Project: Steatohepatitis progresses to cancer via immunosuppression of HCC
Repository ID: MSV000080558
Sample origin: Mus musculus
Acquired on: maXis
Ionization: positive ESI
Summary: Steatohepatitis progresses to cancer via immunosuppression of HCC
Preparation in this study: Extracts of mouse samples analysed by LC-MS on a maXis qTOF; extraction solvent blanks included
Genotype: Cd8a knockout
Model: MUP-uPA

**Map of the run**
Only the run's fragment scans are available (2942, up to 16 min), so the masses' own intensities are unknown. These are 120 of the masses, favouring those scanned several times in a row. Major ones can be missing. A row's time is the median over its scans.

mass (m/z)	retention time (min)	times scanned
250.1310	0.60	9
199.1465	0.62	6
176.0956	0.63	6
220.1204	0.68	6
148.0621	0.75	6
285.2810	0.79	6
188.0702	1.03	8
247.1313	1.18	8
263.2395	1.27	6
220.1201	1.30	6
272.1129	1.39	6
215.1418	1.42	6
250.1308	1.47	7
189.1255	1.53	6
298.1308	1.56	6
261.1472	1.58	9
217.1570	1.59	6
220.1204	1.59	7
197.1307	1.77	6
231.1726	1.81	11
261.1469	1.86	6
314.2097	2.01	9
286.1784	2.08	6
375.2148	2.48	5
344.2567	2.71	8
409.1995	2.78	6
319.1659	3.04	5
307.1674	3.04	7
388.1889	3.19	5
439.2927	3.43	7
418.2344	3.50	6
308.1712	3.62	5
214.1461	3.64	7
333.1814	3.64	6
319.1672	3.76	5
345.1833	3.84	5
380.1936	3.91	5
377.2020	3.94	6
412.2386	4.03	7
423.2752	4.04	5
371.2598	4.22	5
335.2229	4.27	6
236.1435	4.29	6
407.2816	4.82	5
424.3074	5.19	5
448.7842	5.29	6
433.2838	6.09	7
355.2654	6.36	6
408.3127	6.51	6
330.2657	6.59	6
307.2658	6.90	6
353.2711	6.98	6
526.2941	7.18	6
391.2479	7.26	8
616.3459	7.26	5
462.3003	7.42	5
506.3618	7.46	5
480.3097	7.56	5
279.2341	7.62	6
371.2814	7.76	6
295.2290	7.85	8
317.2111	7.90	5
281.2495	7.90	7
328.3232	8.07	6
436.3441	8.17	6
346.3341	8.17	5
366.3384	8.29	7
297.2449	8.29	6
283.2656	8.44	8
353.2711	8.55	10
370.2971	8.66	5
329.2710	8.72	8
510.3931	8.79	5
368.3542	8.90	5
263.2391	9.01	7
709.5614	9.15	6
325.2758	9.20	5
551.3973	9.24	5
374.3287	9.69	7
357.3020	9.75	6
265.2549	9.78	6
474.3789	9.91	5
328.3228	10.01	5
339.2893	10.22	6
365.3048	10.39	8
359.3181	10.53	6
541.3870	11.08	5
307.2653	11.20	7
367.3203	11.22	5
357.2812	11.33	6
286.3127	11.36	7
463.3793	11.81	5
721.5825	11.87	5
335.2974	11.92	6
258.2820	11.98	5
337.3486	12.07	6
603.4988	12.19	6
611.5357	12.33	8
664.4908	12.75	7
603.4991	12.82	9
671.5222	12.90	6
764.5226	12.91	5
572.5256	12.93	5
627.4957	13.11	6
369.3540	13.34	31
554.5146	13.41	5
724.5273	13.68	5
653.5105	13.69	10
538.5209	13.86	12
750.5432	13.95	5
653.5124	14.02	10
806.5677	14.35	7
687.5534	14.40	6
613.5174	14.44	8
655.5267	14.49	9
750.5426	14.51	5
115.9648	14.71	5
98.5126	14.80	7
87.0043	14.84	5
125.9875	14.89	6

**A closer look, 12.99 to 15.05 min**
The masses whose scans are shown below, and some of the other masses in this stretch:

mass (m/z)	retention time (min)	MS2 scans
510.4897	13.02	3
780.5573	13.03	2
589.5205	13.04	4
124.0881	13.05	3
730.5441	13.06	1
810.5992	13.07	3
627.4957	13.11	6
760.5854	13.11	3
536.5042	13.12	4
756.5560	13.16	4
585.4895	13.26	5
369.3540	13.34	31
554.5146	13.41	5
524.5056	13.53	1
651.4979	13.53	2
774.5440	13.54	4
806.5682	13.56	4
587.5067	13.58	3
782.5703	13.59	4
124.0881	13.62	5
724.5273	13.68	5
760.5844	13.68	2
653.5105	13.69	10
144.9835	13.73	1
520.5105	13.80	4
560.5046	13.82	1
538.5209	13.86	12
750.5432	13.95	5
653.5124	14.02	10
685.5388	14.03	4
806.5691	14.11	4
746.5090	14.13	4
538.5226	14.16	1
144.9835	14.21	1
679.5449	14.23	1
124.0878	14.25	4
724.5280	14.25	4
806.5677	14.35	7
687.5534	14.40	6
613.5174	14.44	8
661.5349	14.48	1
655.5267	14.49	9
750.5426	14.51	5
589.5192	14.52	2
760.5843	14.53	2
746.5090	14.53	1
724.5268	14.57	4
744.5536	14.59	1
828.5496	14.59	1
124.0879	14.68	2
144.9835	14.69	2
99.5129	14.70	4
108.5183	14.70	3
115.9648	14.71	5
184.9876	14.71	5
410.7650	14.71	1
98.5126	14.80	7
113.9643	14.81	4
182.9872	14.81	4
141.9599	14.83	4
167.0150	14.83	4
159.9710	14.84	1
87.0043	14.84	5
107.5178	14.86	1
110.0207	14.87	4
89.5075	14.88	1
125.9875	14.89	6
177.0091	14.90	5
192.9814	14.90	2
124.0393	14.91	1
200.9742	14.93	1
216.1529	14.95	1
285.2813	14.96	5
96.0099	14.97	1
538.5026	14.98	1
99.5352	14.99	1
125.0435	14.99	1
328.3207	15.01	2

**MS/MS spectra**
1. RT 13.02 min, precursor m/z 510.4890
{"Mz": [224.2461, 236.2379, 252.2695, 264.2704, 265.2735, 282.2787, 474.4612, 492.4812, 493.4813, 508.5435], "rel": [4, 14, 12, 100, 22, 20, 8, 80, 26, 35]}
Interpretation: Cer 18:1;O2/14:0, C32H63NO3, [M+H]+; ceramide by its class-specific fragments.
Annotated peaks:
  236.2379 = C16H30N+
  252.2695 = C17H34N+
  264.2704 = C18H34N+
  282.2787 = C18H36NO+
  492.4812 = C32H62NO2+ (H2O lost)

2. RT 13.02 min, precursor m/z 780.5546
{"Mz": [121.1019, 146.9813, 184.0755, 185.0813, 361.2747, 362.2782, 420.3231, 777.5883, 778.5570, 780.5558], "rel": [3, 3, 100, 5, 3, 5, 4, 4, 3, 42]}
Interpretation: Ion C44H79NO8P+, likely [M+H]+ of C44H78NO8P; structure open. Likely class: Glycerophospholipids. This scan alone may not settle the call.
Annotated peaks:
  420.3231 = C22H47NO4P+
  780.5558 = precursor

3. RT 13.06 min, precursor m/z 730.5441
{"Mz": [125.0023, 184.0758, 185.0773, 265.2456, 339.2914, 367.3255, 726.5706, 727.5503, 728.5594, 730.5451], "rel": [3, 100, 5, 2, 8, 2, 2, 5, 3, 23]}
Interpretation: PC 32:2, C40H76NO8P, [M+H]+; phosphatidylcholine by its class-specific fragments.
Annotated peaks:
  339.2914 = C21H39O3+
  730.5451 = precursor

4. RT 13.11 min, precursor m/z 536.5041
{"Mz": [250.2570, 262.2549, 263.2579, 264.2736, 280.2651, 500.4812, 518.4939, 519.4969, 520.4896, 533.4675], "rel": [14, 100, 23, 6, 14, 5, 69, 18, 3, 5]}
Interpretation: Ion C34H66NO3+, likely [M+H]+ of C34H65NO3; structure open.
Annotated peaks:
  250.2570 = C17H32N+
  262.2549 = C18H32N+
  280.2651 = C18H34NO+
  500.4812 = C34H62NO+ (2 H2O lost)
  518.4939 = C34H64NO2+ (H2O lost)

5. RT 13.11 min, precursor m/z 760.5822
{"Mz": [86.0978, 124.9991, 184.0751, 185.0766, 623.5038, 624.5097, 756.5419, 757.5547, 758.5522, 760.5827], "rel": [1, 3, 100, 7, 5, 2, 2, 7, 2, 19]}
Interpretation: Ion C42H83NO8P+, likely [M+H]+ of C42H82NO8P; structure open. Likely class: Glycerophospholipids.

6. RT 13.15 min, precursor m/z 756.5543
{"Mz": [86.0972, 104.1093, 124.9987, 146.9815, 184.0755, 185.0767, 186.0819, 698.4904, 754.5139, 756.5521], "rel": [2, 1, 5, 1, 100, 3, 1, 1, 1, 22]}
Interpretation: Level 3: PC 34:3 | C42H78NO8P | [M+H]+.
Annotated peaks:
  124.9987 = C2H6O4P+
  756.5521 = precursor

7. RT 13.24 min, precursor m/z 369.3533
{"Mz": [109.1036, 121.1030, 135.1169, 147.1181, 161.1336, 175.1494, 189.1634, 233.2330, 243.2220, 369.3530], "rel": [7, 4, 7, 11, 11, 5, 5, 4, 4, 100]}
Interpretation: Best ion formula, uncertain: C27H45+.
Annotated peaks:
  109.1036 = C8H13+
  121.1030 = C9H13+
  135.1169 = C10H15+
  147.1181 = C11H15+
  161.1336 = C12H17+
  175.1494 = C13H19+
  189.1634 = C14H21+
  369.3530 = precursor

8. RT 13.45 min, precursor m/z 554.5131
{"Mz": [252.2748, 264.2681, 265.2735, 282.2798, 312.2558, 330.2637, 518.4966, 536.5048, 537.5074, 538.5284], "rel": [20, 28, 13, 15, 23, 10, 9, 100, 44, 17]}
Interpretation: Ion C34H68NO4+, likely [M+H]+ of C34H67NO4; structure open. Likely class: Organooxygen compounds.
Annotated peaks:
  264.2681 = C18H34N+
  282.2798 = C18H36NO+
  312.2558 = C18H34NO3+
  330.2637 = C18H36NO4+
  518.4966 = C34H64NO2+ (2 H2O lost)
  536.5048 = C34H66NO3+ (H2O lost)

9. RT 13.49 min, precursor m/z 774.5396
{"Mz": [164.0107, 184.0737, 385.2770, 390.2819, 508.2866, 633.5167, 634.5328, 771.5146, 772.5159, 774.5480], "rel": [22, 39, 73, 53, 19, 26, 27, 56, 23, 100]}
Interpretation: Best ion formula, uncertain: C45H77NO7P+.
Annotated peaks:
  164.0107 = C4H7NO4P+
  184.0737 = C5H15NO4P+
  508.2866 = C27H43NO6P+
  634.5328 = C39H73NO3P+
  774.5480 = precursor

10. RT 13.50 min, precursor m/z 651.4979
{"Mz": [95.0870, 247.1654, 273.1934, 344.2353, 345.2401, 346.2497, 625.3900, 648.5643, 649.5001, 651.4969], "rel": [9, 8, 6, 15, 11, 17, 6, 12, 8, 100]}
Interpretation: By mass alone: 95.0870 C7H11+. No confident formula. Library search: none.

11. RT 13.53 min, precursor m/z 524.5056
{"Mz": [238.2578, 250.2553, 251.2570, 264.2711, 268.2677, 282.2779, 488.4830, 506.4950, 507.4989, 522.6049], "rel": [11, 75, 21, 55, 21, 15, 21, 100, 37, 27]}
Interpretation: ceramide; Cer 33:1;O2; C33H65NO3; [M+H]+.
Annotated peaks:
  250.2553 = C17H32N+
  264.2711 = C18H34N+
  268.2677 = C17H34NO+
  282.2779 = C18H36NO+
  488.4830 = C33H62NO+ (2 H2O lost)
  506.4950 = C33H64NO2+ (H2O lost)

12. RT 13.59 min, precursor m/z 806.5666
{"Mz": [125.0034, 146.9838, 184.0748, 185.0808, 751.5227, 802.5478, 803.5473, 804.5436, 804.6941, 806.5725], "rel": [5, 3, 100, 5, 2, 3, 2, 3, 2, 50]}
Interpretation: Ion C46H81NO8P+, likely [M+H]+ of C46H80NO8P; structure open. Likely class: Glycerophospholipids.

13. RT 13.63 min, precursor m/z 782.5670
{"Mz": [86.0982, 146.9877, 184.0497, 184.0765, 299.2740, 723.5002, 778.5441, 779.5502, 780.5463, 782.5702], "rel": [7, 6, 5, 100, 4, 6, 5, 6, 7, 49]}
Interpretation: Best ion formula, uncertain: C42H82NNaO8P+.
Annotated peaks:
  86.0982 = C5H12N+
  723.5002 = C39H73NaO8P+ (C3H9N lost)
  782.5702 = precursor

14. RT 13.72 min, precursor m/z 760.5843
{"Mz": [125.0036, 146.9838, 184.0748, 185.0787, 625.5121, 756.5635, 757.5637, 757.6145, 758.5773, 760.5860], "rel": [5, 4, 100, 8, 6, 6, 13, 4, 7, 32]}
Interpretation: Ion C42H83NO8P+, likely [M+H]+ of C42H82NO8P; structure open. Likely class: Glycerophospholipids.

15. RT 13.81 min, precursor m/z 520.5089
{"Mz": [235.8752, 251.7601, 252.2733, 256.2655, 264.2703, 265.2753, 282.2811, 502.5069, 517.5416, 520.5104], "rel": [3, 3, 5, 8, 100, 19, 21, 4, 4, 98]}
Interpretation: Ion formula C34H66NO2+; adduct and structure open. Likely class: Sphingolipids.
Annotated peaks:
  256.2655 = C16H34NO+
  264.2703 = C18H34N+
  282.2811 = C18H36NO+
  502.5069 = C34H64NO+ (H2O lost)
  520.5104 = precursor

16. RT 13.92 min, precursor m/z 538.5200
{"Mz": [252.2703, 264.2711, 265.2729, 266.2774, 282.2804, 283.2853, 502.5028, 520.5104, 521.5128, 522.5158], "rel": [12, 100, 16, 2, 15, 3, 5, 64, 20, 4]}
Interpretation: [M+H]+ of Cer 18:1;O2/16:0, C34H67NO3 (rule-based lipid annotation).
Annotated peaks:
  252.2703 = C17H34N+
  264.2711 = C18H34N+
  282.2804 = C18H36NO+
  502.5028 = C34H64NO+ (2 H2O lost)
  520.5104 = C34H66NO2+ (H2O lost)

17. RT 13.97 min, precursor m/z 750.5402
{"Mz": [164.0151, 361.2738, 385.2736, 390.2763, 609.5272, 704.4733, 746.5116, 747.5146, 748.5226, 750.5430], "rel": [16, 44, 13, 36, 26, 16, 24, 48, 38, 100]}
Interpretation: Best ion formula, uncertain: C43H77NO7P+.
Annotated peaks:
  361.2738 = C23H37O3+
  390.2763 = C20H41NO4P+
  609.5272 = C41H69O3+
  750.5430 = precursor

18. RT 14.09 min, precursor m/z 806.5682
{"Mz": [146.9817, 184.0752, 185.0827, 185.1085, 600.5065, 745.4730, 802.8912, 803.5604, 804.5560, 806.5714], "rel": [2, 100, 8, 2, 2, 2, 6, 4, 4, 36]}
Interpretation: PC 38:6, C46H80NO8P, [M+H]+; phosphatidylcholine by its class-specific fragments.
Annotated peaks:
  185.0827 = C9H13O4+
  806.5714 = precursor

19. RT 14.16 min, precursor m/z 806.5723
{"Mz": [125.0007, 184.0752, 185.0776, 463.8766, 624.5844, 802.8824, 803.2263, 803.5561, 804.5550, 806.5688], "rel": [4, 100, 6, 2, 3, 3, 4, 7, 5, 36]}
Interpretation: Lipid: PC 38:6 (C46H80NO8P, [M+H]+).
Annotated peaks:
  125.0007 = C2H6O4P+
  806.5688 = precursor

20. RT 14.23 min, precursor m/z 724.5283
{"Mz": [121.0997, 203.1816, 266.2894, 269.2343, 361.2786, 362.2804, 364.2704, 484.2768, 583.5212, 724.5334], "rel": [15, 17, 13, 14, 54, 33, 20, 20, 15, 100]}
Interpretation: Ion formula C41H75NO7P+; adduct and structure open. Likely class: Glycerophospholipids.
Annotated peaks:
  203.1816 = C15H23+
  362.2804 = C19H41NO3P+
  583.5212 = C36H72O3P+
  724.5334 = precursor

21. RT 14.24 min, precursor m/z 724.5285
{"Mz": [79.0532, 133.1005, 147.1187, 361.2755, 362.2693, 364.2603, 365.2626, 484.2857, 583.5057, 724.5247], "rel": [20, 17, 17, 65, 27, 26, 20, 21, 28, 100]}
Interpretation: Ion formula C41H75NO7P+; adduct and structure open. Likely class: Glycerophospholipids.
Annotated peaks:
  79.0532 = C6H7+
  133.1005 = C10H13+
  147.1187 = C11H15+
  361.2755 = C23H37O3+
  362.2693 = C22H36NO3+
  364.2603 = C18H39NO4P+
  484.2857 = C25H43NO6P+
  724.5247 = precursor

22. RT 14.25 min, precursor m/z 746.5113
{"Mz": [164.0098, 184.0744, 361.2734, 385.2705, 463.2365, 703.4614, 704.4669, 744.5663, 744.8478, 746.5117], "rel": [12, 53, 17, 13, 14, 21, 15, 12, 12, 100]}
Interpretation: Ion formula C41H74NNaO7P+; adduct and structure open. Likely class: Glycerophospholipids. Another ion of the same compound would help confirm this.
Annotated peaks:
  704.4669 = C38H68NNaO7P+ (C3H6 lost)
  746.5117 = precursor

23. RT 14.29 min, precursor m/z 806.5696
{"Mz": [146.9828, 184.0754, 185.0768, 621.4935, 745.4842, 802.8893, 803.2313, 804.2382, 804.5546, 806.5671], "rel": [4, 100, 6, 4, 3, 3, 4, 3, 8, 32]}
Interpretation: Ion C46H81NO8P+, likely [M+H]+ of C46H80NO8P; structure open. Likely class: Glycerophospholipids.

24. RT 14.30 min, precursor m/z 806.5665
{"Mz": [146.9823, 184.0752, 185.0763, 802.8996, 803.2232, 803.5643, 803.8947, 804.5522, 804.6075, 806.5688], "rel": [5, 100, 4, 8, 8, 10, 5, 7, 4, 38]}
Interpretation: Ion C46H81NO8P+, likely [M+H]+ of C46H80NO8P; structure open. Likely class: Glycerophospholipids.

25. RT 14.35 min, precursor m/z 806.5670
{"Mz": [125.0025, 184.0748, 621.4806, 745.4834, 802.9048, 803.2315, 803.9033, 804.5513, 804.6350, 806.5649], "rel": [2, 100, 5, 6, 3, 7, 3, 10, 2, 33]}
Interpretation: Ion C46H81NO8P+, likely [M+H]+ of C46H80NO8P; structure open. Likely class: Glycerophospholipids.

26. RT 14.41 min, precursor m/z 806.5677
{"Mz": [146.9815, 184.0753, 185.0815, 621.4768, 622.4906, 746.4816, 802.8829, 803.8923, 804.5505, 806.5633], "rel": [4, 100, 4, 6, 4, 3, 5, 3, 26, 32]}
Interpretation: Ion C46H81NO8P+, likely [M+H]+ of C46H80NO8P; structure open. Likely class: Glycerophospholipids.

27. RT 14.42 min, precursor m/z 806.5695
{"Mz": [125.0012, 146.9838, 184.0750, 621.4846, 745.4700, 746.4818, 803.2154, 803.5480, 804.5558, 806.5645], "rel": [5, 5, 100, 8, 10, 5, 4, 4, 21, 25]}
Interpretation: Ion C46H81NO8P+, likely [M+H]+ of C46H80NO8P; structure open. Likely class: Glycerophospholipids.
Annotated peaks:
  125.0012 = C2H6O4P+
  146.9838 = C4H4O4P+
  806.5645 = precursor

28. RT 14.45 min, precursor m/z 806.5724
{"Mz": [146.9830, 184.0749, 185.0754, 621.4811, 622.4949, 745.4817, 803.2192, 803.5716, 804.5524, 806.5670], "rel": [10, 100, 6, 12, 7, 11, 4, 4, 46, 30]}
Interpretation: Ion C46H81NO8P+, likely [M+H]+ of C46H80NO8P; structure open. Likely class: Glycerophospholipids.

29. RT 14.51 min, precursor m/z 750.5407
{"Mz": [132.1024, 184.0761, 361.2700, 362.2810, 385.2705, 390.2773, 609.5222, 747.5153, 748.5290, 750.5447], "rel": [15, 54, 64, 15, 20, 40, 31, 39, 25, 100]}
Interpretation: Best ion formula, uncertain: C43H77NO7P+. Likely class: Glycerophospholipids.
Annotated peaks:
  132.1024 = C6H14NO2+
  362.2810 = C19H41NO3P+
  750.5447 = precursor

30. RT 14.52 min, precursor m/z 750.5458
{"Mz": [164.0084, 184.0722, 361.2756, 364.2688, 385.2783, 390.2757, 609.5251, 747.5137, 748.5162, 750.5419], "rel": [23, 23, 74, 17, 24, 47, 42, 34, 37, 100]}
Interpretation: Ion formula C43H77NO7P+; adduct and structure open. Likely class: Glycerophospholipids.
Annotated peaks:
  184.0722 = C5H15NO4P+
  361.2756 = C23H37O3+
  385.2783 = C25H37O3+
  390.2757 = C20H41NO4P+
  750.5419 = precursor

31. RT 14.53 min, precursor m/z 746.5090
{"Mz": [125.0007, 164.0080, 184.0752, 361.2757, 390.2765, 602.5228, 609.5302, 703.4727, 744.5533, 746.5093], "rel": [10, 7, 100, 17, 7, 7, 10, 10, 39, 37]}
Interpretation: Best ion formula, uncertain: C43H73NO7P+. This scan alone may not settle the call.
Annotated peaks:
  125.0007 = C2H6O4P+
  361.2757 = C23H37O3+
  390.2765 = C20H41NO4P+
  609.5302 = C41H69O3+
  703.4727 = C41H68O7P+ (C2H5N lost)
  746.5093 = precursor

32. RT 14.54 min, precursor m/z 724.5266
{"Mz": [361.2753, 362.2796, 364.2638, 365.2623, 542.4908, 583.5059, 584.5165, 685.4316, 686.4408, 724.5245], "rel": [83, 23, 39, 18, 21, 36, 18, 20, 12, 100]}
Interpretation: Ion formula C41H75NO7P+; adduct and structure open. Likely class: Glycerophospholipids.
Annotated peaks:
  361.2753 = C23H37O3+
  584.5165 = C35H71NO3P+
  724.5245 = precursor

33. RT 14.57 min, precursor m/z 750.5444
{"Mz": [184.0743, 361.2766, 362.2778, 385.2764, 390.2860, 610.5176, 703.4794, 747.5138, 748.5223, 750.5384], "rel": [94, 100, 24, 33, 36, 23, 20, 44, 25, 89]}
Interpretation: Ion formula C43H77NO7P+; adduct and structure open. Likely class: Glycerophospholipids.
Annotated peaks:
  184.0743 = C5H15NO4P+
  361.2766 = C23H37O3+
  750.5384 = precursor

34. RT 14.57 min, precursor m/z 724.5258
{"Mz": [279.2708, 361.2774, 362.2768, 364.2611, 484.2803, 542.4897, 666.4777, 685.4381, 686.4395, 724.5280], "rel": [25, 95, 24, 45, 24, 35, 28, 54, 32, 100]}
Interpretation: Ion formula C41H75NO7P+; adduct and structure open. Likely class: Glycerophospholipids.
Annotated peaks:
  279.2708 = C19H35O+
  361.2774 = C23H37O3+
  484.2803 = C25H43NO6P+
  724.5280 = precursor

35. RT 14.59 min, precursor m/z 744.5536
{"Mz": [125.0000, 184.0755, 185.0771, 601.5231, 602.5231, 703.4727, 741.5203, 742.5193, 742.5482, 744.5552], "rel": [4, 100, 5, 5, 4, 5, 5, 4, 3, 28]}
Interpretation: Ion formula C41H79NO8P+; adduct and structure open. Likely class: Glycerophospholipids.
Annotated peaks:
  125.0000 = C2H6O4P+
  601.5231 = C39H69O4+
  744.5552 = precursor

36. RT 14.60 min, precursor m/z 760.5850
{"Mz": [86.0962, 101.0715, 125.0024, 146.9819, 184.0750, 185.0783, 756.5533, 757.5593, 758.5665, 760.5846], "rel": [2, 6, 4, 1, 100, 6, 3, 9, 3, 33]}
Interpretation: Fragments are those of a phosphatidylcholine. Mass fits PC 34:1, C42H82NO8P, as [M+H]+.

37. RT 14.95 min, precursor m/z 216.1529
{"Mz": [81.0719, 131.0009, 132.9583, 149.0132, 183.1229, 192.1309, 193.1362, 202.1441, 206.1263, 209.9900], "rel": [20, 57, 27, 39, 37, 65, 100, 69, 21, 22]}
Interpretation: By mass alone: 81.0719 C6H9+. No confident formula. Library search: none.

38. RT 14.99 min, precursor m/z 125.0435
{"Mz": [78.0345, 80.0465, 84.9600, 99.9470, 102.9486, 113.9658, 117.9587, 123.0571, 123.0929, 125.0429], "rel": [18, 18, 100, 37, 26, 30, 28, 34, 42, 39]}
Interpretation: No confident formula. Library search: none.

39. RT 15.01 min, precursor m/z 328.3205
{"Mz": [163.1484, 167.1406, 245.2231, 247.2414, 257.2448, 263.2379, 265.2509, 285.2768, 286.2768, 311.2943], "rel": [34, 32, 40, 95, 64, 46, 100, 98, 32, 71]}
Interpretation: Best ion formula, uncertain: C20H42NO2+.
Annotated peaks:
  163.1484 = C12H19+
  247.2414 = C18H31+
  265.2509 = C18H33O+
  286.2768 = C17H36NO2+ (C3H6 lost)
  311.2943 = C20H39O2+ (NH3 lost)

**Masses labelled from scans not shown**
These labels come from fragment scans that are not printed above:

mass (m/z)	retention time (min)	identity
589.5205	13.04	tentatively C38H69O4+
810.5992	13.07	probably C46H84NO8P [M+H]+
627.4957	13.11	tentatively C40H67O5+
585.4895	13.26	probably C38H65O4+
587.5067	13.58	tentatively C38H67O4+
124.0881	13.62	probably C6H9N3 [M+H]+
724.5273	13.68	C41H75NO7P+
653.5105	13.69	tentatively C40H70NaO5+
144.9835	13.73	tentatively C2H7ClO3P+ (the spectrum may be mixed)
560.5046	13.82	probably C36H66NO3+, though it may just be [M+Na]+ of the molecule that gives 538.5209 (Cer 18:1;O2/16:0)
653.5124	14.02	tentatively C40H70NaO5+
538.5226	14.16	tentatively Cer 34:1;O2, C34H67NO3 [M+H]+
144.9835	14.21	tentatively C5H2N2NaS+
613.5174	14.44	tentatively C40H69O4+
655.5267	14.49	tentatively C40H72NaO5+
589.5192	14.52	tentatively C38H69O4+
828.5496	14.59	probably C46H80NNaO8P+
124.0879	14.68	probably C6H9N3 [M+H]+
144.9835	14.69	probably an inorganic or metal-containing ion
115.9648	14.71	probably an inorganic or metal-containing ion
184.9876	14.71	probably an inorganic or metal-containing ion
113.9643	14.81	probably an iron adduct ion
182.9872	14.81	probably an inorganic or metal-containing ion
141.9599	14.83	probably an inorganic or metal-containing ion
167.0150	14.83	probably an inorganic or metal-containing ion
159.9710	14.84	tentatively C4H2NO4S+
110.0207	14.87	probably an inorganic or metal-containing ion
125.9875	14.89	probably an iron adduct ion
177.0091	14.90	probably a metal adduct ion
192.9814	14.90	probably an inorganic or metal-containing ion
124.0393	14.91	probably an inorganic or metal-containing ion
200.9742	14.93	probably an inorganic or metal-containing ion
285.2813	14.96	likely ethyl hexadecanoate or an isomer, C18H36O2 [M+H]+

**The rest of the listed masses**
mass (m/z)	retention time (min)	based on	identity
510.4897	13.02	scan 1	Cer 18:1;O2/14:0, C32H63NO3 [M+H]+
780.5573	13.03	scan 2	probably C44H78NO8P [M+H]+
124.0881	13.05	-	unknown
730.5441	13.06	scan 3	PC 32:2, C40H76NO8P [M+H]+
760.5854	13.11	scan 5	probably C42H82NO8P [M+H]+
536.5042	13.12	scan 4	probably C34H65NO3 [M+H]+
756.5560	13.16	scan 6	PC 34:3, C42H78NO8P [M+H]+
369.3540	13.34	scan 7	tentatively C27H45+
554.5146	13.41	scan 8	probably C34H67NO4 [M+H]+
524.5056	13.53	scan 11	Cer 33:1;O2, C33H65NO3 [M+H]+
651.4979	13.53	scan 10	unknown
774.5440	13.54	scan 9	tentatively C45H77NO7P+
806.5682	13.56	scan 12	probably C46H80NO8P [M+H]+
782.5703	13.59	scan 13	tentatively C42H82NNaO8P+
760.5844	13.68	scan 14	probably C42H82NO8P [M+H]+
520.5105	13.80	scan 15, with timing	probably [M+H-H2O]+ of the molecule that gives 538.5209 (Cer 18:1;O2/16:0)
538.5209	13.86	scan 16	Cer 18:1;O2/16:0, C34H67NO3 [M+H]+
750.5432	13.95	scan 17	tentatively C43H77NO7P+
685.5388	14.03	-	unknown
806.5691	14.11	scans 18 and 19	PC 38:6, C46H80NO8P [M+H]+
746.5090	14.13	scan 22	probably C41H74NNaO7P+
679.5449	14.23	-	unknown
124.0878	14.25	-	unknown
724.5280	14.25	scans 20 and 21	C41H75NO7P+
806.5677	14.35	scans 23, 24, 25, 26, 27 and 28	probably C46H80NO8P [M+H]+
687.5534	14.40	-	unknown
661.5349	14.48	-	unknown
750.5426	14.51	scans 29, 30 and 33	tentatively C43H77NO7P+
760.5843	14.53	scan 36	PC 34:1, C42H82NO8P [M+H]+
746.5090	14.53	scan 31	tentatively C43H73NO7P+
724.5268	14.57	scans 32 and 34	C41H75NO7P+
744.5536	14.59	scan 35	C41H79NO8P+
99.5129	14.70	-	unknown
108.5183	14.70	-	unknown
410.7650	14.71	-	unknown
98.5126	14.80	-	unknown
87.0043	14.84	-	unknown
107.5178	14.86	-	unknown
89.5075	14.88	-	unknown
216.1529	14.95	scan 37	unknown
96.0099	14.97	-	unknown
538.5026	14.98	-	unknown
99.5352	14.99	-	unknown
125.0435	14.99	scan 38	unknown
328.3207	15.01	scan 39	tentatively C20H42NO2+

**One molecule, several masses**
- At 13.86 min, 2 masses probably come from one molecule, Cer 18:1;O2/16:0 (C34H67NO3): 538.5209 [M+H]+ and 520.5105 [M+H-H2O]+.